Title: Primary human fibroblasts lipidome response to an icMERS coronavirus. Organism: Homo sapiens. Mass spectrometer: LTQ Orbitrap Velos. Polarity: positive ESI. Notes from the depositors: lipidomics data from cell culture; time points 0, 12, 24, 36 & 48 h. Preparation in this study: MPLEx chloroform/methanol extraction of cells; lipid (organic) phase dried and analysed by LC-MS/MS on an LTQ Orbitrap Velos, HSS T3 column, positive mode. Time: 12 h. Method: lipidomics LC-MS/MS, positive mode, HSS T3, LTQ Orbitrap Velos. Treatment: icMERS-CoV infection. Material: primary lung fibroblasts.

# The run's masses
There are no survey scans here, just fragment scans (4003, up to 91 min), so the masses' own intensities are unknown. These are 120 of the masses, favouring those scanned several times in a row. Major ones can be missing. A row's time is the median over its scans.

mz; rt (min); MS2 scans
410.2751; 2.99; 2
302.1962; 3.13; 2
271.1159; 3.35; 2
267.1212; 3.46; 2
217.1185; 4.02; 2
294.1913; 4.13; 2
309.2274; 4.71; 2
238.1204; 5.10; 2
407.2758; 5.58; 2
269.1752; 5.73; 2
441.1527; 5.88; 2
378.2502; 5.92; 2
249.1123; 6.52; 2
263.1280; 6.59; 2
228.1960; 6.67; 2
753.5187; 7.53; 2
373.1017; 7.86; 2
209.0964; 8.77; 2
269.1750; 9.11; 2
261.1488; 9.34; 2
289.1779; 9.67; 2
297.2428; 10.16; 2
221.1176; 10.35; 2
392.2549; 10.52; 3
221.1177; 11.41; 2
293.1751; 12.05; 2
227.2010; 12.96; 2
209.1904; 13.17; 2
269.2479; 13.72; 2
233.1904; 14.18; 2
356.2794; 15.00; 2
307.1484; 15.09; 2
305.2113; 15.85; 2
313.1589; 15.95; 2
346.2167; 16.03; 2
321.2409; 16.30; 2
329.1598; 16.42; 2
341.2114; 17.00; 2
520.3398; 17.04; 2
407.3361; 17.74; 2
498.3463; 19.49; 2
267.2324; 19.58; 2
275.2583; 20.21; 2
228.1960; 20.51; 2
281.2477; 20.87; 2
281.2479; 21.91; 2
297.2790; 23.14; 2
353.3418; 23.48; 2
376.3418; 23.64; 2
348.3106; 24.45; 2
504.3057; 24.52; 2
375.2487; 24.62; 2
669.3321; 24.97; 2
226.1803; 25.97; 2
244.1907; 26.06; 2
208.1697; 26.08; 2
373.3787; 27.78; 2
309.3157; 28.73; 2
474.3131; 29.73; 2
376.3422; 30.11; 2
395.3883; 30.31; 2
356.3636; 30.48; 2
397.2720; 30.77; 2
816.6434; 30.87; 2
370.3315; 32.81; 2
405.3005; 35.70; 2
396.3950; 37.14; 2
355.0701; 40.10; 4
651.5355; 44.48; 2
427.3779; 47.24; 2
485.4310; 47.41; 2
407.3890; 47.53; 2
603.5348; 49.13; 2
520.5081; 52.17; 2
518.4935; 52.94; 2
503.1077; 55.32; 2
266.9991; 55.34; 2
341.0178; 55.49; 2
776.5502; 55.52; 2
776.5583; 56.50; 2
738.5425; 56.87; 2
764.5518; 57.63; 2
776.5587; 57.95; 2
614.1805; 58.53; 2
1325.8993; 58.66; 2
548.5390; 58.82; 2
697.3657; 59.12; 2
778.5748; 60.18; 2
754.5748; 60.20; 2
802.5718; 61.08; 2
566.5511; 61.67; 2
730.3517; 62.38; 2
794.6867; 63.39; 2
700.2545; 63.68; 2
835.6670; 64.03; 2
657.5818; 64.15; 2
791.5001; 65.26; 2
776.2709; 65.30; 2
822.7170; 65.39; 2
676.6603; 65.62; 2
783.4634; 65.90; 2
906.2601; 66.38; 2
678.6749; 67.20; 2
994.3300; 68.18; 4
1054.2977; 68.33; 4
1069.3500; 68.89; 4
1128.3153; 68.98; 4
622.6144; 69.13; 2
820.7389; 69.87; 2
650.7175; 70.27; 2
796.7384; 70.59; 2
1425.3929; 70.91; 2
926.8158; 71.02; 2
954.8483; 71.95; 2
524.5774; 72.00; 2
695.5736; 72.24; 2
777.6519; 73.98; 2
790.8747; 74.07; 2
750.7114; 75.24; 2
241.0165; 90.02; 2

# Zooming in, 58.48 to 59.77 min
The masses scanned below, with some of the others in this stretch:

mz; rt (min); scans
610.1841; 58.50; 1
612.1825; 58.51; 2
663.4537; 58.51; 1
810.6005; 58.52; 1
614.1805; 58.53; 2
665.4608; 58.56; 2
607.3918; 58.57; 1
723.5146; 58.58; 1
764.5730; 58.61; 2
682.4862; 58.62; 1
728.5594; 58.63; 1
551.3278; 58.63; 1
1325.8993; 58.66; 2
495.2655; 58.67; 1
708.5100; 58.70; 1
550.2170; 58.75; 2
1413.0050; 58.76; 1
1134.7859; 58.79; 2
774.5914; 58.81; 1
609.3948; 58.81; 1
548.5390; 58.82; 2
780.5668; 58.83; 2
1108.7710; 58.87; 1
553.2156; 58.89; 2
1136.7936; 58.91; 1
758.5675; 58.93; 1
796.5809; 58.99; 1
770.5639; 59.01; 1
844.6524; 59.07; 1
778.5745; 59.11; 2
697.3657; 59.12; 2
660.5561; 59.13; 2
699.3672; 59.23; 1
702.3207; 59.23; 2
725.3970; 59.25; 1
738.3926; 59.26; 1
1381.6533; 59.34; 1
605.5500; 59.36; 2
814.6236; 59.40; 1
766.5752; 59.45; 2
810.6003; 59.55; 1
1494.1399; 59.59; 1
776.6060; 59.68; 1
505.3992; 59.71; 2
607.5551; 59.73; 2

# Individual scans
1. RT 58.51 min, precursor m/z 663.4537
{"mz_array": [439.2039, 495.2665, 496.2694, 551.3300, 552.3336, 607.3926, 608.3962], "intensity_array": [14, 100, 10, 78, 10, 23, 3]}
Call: Tentatively Tris(2,4-di-tert-butylphenyl)phosphate, CC(C)(C)c1ccc(OP(=O)(Oc2ccc(C(C)(C)C)cc2C(C)(C)C)Oc2ccc(C(C)(C)C)cc2C(C)(C)C)c(C(C)(C)C)c1 (C42H63O4P, [M+H]+). (p = 0.64). Likely class: Organic phosphoric acids and derivatives.
Structure candidates for C42H63O4P [M+H]+, most likely first:
- Tris(2,4-di-tert-butylphenyl)phosphate, CC(C)(C)c1ccc(OP(=O)(Oc2ccc(C(C)(C)C)cc2C(C)(C)C)Oc2ccc(C(C)(C)C)cc2C(C)(C)C)c(C(C)(C)C)c1 0.64
- other 0.36
Peak formulas, by exact mass:
- 439.2039 C26H32O4P+
- 495.2665 C30H40O4P+ (C12H24 lost)
- 551.3300 C34H48O4P+ (C8H16 lost)
- 607.3926 C38H56O4P+ (C4H8 lost)

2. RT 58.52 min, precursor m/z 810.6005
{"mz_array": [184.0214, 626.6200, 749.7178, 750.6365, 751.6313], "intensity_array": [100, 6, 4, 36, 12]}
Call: Tentative composition C46H85NO8P+.

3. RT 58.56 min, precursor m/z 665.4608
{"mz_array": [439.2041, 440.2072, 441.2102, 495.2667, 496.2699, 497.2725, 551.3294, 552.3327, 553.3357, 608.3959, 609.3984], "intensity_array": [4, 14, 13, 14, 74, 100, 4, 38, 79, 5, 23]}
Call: Tentative composition C42H64O4P+. The selected precursor is its M+2 isotope peak.

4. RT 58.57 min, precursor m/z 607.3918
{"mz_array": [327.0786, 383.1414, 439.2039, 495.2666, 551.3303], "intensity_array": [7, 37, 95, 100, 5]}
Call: Ion C38H56O4P+, likely [M+H]+ of C38H55O4P; structure open. (p = 0.87). Likely class: Organic phosphoric acids and derivatives.
Structure candidates for C38H55O4P [M+H]+, most likely first:
- CC(C)(C)c1ccc(OP(=O)(Oc2ccc(C(C)(C)C)cc2C(C)(C)C)Oc2ccc(C(C)(C)C)cc2C(C)(C)C)cc1 (in silico) 0.16
- (2-tert-butylphenyl) bis(2,4-ditert-butylphenyl) phosphate, CC(C)(C)c1ccc(OP(=O)(Oc2ccccc2C(C)(C)C)Oc2ccc(C(C)(C)C)cc2C(C)(C)C)c(C(C)(C)C)c1 0.04
- other 0.80
Peak formulas, by exact mass:
- 327.0786 C18H16O4P+
- 383.1414 C22H24O4P+
- 439.2039 C26H32O4P+ (C12H24 lost)
- 495.2666 C30H40O4P+ (C8H16 lost)
- 551.3303 C34H48O4P+ (C4H8 lost)

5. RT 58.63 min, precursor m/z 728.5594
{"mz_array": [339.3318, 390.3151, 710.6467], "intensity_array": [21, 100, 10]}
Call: Ion C41H79NO7P+, likely [M+H]+ of C41H78NO7P; structure open. (p = 0.88) Likely class: Glycerophospholipids. This scan alone may not settle the call.

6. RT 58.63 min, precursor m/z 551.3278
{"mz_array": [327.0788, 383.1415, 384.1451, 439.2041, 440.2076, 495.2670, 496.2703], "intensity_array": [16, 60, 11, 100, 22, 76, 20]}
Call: [M+H]+ of C34H47O4P; a weak lead is bis(2,4-ditert-butylphenyl) phenyl phosphate, CC(C)(C)c1ccc(OP(=O)(Oc2ccccc2)Oc2ccc(C(C)(C)C)cc2C(C)(C)C)c(C(C)(C)C)c1 or something close to it. (p = 0.52). Likely class: Organic phosphoric acids and derivatives.
Structure candidates for C34H47O4P [M+H]+, most likely first:
- bis(2,4-ditert-butylphenyl) phenyl phosphate, CC(C)(C)c1ccc(OP(=O)(Oc2ccccc2)Oc2ccc(C(C)(C)C)cc2C(C)(C)C)c(C(C)(C)C)c1 0.33
- other 0.67
Peak formulas, by exact mass:
- 327.0788 C18H16O4P+
- 383.1415 C22H24O4P+ (C12H24 lost)
- 439.2041 C26H32O4P+ (C8H16 lost)
- 495.2670 C30H40O4P+ (C4H8 lost)

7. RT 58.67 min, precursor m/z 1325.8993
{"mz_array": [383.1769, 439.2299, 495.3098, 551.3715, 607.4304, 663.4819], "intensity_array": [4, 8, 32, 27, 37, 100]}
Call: Tentative composition C84H127O8P2+. Another ion of the same compound would help confirm this. Much of the strong signal is not assigned to this ion.

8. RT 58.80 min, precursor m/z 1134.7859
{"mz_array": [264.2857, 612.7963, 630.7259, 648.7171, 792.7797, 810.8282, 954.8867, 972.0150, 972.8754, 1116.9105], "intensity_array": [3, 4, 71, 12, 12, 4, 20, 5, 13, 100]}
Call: Tentative composition C60H112NO18+. This scan alone may not settle the call. Much of the strong signal is not assigned to this ion.

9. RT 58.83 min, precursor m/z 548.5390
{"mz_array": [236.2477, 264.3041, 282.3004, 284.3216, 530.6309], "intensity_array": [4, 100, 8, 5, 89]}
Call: Ion formula C36H70NO2+; adduct and structure open. This scan alone may not settle the call. Much of the strong signal is not assigned to this ion.

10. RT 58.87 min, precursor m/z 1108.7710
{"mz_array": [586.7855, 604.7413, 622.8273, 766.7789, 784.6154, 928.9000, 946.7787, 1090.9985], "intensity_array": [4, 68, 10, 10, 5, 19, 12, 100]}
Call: Tentative composition C58H110NO18+. This scan alone may not settle the call. Much of the strong signal is not assigned to this ion.

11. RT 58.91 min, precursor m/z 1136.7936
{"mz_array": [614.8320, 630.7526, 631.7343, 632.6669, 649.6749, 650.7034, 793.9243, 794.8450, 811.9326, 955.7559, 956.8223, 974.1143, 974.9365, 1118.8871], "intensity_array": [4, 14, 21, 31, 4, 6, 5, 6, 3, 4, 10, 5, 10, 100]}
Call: Tentative composition C60H112NO18+. The selected precursor is its M+2 isotope peak.

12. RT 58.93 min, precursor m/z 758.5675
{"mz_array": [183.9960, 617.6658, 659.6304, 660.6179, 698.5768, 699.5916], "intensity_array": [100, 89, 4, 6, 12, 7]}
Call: Tentative composition C42H81NO8P+. This scan alone may not settle the call. Much of the strong signal is not assigned to this ion.

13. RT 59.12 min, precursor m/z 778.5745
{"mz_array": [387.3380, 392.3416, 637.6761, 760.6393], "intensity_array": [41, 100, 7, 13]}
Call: Ion formula C45H81NO7P+; adduct and structure open. (p = 0.98) Likely class: Glycerophospholipids. This scan alone may not settle the call.

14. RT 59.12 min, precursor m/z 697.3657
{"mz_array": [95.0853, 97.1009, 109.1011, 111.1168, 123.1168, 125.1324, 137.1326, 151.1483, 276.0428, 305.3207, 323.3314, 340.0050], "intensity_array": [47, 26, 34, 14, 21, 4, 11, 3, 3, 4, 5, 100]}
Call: Fragments with one fitting formula: 137.1326 C10H17+, 123.1168 C9H15+, 111.1168 C8H15+, 109.1011 C8H13+, 97.1009 C7H13+, 95.0853 C7H11+. No confident formula. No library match.

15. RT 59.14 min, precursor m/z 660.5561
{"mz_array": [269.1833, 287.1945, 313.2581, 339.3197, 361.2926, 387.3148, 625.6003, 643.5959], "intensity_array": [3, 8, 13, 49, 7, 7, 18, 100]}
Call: Ion formula C41H74NO5+; adduct and structure open. This scan alone may not settle the call. Much of the strong signal is not assigned to this ion.

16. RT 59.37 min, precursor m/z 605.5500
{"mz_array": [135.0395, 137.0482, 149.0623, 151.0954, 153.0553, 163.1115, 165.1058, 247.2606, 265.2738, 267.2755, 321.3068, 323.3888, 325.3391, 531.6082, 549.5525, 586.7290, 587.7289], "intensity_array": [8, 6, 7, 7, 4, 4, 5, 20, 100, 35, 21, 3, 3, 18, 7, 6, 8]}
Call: Ion formula C39H73O4+; adduct and structure open. This scan alone may not settle the call. Much of the strong signal is not assigned to this ion.

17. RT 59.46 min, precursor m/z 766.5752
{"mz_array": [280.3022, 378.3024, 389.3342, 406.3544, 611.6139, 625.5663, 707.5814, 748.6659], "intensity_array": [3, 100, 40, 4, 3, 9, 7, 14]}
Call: Ion formula C44H81NO7P+; adduct and structure open. This scan alone may not settle the call.

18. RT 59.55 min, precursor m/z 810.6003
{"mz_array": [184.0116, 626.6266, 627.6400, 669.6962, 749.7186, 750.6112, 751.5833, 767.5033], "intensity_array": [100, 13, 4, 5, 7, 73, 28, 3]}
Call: Tentative composition C46H85NO8P+.

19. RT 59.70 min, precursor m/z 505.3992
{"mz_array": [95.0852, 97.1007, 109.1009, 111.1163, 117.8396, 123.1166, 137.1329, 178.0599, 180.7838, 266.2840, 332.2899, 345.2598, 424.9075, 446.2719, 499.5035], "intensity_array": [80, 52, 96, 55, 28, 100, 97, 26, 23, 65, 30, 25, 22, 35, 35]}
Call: Tentative composition C30H53N2O4+. This scan alone may not settle the call. (p = 0.69).
Peak formulas, by exact mass:
- 95.0852 C7H11+
- 97.1007 C7H13+
- 109.1009 C8H13+
- 111.1163 C8H15+
- 123.1166 C9H15+
- 137.1329 C10H17+
- 266.2840 C18H36N+

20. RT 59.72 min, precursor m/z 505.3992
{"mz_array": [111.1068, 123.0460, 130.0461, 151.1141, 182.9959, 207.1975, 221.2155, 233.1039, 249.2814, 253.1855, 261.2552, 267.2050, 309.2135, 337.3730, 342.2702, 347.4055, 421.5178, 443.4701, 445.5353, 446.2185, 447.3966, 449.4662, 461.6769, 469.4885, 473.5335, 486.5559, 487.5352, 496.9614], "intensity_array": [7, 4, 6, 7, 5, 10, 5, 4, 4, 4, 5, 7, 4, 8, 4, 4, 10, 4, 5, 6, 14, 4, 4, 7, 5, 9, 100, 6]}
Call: Tentative composition C30H53N2O4+. This scan alone may not settle the call.

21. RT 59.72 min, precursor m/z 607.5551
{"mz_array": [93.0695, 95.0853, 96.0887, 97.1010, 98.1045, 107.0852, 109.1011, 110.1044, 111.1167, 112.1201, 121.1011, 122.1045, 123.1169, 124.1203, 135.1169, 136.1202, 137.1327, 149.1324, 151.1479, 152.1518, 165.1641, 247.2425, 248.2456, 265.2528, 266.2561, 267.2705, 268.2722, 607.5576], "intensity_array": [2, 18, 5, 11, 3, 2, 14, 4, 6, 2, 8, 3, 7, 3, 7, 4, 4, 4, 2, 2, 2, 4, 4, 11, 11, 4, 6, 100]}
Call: Fragments with one fitting formula: 165.1641 C12H21+, 151.1479 C11H19+, 149.1324 C11H17+, 137.1327 C10H17+, 135.1169 C10H15+, 123.1169 C9H15+, 121.1011 C9H13+, 111.1167 C8H15+, 109.1011 C8H13+, 107.0852 C8H11+, 97.1010 C7H13+, 95.0853 C7H11+, 93.0695 C7H9+. No confident formula. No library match.

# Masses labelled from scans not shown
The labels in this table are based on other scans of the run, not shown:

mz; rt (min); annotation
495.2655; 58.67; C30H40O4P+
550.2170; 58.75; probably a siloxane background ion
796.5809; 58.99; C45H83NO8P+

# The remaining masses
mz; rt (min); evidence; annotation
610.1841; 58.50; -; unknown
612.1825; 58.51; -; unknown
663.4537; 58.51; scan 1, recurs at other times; tentatively Tris(2,4-di-tert-butylphenyl)phosphate, C42H63O4P [M+H]+, usually a lab contaminant (perhaps background, or a peak's tail)
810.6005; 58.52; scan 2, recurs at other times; tentatively C46H85NO8P+ (perhaps background, or a peak's tail)
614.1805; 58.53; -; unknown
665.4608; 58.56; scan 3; perhaps an isotope peak of C42H64O4P+
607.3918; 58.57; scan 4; probably C38H55O4P [M+H]+
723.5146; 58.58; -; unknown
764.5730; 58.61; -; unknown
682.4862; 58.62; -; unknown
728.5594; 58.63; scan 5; probably C41H78NO7P [M+H]+
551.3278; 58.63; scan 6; tentatively bis(2,4-ditert-butylphenyl) phenyl phosphate or an isomer, C34H47O4P [M+H]+, usually a lab contaminant
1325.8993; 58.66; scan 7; tentatively C84H127O8P2+ (the spectrum may be mixed)
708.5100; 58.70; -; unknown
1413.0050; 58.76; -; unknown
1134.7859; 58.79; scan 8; tentatively C60H112NO18+ (the spectrum may be mixed)
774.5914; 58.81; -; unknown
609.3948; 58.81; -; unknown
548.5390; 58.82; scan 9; probably C36H70NO2+ (the spectrum may be mixed)
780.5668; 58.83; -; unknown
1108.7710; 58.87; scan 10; tentatively C58H110NO18+ (the spectrum may be mixed)
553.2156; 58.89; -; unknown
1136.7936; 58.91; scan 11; perhaps an isotope peak of C60H112NO18+
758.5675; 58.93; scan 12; tentatively C42H81NO8P+ (the spectrum may be mixed)
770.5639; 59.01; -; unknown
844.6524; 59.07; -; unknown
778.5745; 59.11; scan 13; probably C45H81NO7P+
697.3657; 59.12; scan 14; unknown
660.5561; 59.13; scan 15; probably C41H74NO5+ (the spectrum may be mixed)
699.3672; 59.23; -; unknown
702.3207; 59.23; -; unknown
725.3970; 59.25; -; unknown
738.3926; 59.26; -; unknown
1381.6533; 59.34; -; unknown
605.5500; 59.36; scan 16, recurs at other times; probably C39H73O4+ (the spectrum may be mixed) (perhaps background, or a peak's tail)
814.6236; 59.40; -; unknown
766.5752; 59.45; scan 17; probably C44H81NO7P+
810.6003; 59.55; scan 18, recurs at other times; tentatively C46H85NO8P+ (perhaps background, or a peak's tail)
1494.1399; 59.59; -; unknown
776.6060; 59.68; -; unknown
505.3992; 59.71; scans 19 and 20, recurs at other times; tentatively C30H53N2O4+ (perhaps background, or a peak's tail)
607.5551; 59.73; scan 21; unknown